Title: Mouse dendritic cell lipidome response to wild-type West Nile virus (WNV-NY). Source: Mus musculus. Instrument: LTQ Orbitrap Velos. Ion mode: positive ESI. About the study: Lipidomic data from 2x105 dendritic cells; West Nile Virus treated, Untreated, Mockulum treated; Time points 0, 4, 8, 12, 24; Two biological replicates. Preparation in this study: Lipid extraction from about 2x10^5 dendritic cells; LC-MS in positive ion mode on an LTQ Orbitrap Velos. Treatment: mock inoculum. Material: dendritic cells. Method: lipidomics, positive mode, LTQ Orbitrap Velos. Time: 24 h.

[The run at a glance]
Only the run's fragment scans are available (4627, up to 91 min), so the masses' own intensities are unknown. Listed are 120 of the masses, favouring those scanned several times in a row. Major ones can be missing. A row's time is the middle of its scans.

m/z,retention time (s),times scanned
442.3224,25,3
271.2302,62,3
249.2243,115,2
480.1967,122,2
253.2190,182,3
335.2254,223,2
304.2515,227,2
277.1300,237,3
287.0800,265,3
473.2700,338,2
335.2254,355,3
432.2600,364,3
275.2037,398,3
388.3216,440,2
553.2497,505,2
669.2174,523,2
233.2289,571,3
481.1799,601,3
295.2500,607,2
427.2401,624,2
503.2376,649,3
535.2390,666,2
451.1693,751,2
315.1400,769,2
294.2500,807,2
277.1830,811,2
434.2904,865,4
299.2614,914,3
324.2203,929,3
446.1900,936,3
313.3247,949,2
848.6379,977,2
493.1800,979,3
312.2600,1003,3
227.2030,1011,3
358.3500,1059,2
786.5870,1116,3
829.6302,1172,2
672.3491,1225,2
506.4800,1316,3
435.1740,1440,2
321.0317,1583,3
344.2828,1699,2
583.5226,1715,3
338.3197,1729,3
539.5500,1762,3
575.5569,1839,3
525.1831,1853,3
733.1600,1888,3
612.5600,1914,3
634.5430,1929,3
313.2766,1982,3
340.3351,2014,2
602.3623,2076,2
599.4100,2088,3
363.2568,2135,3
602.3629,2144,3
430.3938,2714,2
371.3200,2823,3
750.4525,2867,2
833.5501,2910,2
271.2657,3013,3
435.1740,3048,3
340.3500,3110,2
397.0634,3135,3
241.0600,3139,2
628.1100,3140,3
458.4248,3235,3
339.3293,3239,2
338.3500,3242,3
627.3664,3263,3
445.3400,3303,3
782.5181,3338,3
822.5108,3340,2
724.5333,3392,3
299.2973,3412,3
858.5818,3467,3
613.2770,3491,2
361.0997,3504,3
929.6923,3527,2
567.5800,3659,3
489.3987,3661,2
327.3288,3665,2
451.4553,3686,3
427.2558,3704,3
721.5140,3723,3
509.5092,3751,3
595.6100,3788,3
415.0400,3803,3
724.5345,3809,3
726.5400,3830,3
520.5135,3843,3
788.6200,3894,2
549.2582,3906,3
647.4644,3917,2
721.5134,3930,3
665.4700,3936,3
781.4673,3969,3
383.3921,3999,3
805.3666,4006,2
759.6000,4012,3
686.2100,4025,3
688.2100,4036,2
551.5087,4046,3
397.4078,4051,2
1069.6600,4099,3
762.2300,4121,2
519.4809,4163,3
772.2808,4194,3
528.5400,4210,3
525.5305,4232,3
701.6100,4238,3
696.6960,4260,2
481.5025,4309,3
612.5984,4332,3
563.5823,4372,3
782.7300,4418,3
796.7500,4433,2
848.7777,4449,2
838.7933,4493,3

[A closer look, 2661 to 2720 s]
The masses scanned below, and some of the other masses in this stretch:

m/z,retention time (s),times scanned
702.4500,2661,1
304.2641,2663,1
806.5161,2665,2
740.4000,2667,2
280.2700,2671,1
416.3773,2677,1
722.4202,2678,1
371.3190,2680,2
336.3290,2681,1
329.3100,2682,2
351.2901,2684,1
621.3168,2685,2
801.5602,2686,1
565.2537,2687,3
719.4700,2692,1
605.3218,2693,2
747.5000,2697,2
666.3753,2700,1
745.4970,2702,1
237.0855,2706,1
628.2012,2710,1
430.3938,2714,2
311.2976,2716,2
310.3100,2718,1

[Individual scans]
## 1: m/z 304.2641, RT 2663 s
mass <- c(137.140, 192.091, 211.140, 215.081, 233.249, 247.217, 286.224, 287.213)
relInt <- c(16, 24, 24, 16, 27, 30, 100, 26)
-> Ion formula C18H35NNaO+; adduct and structure open. Another ion of the same compound would help confirm this.

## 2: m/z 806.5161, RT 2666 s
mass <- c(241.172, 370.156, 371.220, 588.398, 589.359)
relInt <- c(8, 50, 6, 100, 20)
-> Likely formula C48H69N3O6 ([M+Na]+, ion C48H69N3NaO6+). Estimated probability 0.75. Class: Benzene and substituted derivatives. A better scan would help confirm this.

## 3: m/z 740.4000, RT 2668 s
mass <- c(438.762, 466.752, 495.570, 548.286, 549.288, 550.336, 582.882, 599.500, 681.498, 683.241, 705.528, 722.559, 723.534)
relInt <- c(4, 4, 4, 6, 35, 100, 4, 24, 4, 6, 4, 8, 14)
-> No confident match or formula.

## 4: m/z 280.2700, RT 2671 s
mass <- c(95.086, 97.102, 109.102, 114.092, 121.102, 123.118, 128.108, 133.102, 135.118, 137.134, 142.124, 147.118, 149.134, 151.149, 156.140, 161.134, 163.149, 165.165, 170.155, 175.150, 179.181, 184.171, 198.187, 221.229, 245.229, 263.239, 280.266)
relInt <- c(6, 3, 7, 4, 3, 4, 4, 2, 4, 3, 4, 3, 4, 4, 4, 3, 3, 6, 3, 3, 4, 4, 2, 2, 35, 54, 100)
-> No confident match or formula.

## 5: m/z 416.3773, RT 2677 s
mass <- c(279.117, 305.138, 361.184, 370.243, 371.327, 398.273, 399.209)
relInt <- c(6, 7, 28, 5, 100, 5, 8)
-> Best ion formula, uncertain: C24H50NO4+. Much of the strong signal is not assigned to this ion.

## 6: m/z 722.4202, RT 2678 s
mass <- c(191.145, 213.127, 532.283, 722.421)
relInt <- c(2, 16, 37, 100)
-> Peaks explained: 532.283 C29H39N3NaO5+, 213.127 C13H18NaO+, 191.145 C13H19O+. Likely formula C42H57N3O6 ([M+Na]+, ion C42H57N3NaO6+). Estimated probability 0.89. Class: Benzene and substituted derivatives.

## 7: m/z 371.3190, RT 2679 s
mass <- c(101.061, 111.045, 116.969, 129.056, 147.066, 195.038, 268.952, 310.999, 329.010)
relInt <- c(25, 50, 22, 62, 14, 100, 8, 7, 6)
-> Ion formula C22H43O4+; adduct and structure open. Estimated probability 0.98. Class: Fatty Acyls.

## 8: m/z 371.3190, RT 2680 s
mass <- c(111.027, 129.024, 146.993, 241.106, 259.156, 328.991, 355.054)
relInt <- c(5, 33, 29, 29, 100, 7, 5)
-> Ion formula C22H43O4+; adduct and structure open. A better scan would help confirm this. Much of the strong signal is not assigned to this ion.

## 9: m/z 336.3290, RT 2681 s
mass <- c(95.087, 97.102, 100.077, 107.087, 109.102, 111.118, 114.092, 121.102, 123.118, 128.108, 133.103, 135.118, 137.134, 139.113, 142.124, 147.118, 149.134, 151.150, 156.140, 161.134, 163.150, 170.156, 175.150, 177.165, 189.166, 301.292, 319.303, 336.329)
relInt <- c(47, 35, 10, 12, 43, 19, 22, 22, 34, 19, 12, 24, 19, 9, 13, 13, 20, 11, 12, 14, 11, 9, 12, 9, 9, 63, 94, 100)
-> Mass differences fit NH3 to 319.303, H2O + NH3 to 301.292. Tentatively the lipid FA 22:2 amide (C22H41NO, [M+H]+). Estimated probability 0.81.

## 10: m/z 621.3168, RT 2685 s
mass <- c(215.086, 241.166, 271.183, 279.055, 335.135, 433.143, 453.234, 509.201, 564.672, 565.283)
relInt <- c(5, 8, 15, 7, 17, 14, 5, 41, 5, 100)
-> Ion formula C33H51O7P2+; adduct and structure open. A better scan would help confirm this.

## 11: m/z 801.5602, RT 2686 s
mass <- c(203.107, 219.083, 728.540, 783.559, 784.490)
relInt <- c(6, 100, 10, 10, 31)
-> Likely formula C48H69N3O6 ([M+NH4]+, ion C48H73N4O6+). Another ion of the same compound would help confirm this. Estimated probability 0.70.

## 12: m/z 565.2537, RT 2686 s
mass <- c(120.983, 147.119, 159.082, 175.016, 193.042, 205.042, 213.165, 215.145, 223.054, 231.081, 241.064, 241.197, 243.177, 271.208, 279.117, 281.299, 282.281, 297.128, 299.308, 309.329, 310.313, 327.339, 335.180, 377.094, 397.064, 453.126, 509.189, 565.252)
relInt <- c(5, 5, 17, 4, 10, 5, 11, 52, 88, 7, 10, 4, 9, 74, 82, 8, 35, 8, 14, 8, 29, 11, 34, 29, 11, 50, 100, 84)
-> Mass differences fit C4H8 to 509.189. Peaks explained: 509.189 C25H35O7P2+, 279.117 C15H20O3P+, 223.054 C11H12O3P+. Best ion formula, uncertain: C29H43O7P2+. Estimated probability 0.58.

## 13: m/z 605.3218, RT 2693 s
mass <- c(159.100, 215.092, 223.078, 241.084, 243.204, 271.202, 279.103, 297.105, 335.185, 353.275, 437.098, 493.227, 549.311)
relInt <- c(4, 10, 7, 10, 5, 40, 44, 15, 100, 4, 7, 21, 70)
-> Ion formula C33H51O6P2+; adduct and structure open. A better scan would help confirm this.

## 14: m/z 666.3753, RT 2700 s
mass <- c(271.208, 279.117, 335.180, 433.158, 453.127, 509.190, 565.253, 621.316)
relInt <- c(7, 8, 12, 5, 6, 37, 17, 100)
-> Mass differences fit C2H7N to 621.316. Ranked ion formulas (unconfirmed): C35H58NO7P2+, score 0.21.

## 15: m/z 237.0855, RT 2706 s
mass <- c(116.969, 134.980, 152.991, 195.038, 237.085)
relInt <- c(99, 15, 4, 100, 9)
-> Reads as calcium adduct ion (CaC8H21O3S+). Estimated probability 0.93.

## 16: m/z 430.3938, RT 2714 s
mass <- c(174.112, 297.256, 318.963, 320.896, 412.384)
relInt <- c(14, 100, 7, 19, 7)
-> Ion formula C25H52NO4+; adduct and structure open. A better scan would help confirm this. Much of the strong signal is not assigned to this ion.

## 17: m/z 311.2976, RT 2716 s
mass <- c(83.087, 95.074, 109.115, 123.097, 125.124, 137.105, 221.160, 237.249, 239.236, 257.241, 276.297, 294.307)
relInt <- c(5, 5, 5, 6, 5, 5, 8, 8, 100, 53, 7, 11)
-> Ion formula C20H39O2+; adduct and structure open. A better scan would help confirm this.

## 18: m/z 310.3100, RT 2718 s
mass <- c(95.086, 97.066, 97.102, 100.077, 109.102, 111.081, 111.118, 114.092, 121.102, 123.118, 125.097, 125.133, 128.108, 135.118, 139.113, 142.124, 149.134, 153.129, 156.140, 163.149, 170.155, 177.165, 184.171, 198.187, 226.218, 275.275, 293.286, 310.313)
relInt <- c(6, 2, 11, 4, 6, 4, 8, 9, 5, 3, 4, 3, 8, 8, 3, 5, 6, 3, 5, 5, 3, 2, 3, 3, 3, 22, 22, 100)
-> Low-mass fragments fit 128.108 C7H14NO+, 114.092 C6H12NO+, 111.118 C8H15+, 109.102 C8H13+, 97.102 C7H13+.

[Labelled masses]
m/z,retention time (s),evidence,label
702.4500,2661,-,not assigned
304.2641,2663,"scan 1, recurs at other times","probably C18H35NNaO+ (perhaps background, or a peak's tail)"
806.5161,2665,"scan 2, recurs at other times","probably C48H69N3O6 [M+Na]+ (perhaps background, or a peak's tail)"
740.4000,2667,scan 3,not assigned
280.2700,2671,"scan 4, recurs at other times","not assigned (perhaps background, or a peak's tail)"
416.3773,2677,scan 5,tentatively C24H50NO4+ (the spectrum may be mixed)
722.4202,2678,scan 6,probably C42H57N3O6 [M+Na]+
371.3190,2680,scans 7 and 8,C22H43O4+
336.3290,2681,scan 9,"tentatively FA 22:2 amide, C22H41NO [M+H]+, usually a lab contaminant"
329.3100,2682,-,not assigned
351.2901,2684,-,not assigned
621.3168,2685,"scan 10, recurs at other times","probably C33H51O7P2+ (perhaps background, or a peak's tail)"
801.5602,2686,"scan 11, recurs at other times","probably C48H69N3O6 [M+NH4]+ (perhaps background, or a peak's tail)"
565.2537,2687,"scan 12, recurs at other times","tentatively C29H43O7P2+ (perhaps background, or a peak's tail)"
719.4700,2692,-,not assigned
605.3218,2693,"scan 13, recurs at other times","probably C33H51O6P2+ (perhaps background, or a peak's tail)"
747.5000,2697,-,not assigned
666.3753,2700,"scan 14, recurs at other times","not assigned (perhaps background, or a peak's tail)"
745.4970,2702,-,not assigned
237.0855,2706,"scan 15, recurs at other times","probably a calcium adduct ion (perhaps background, or a peak's tail)"
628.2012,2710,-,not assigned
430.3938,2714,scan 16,probably C25H52NO4+ (the spectrum may be mixed)
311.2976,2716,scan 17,probably C20H39O2+
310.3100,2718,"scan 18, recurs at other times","not assigned (perhaps background, or a peak's tail)"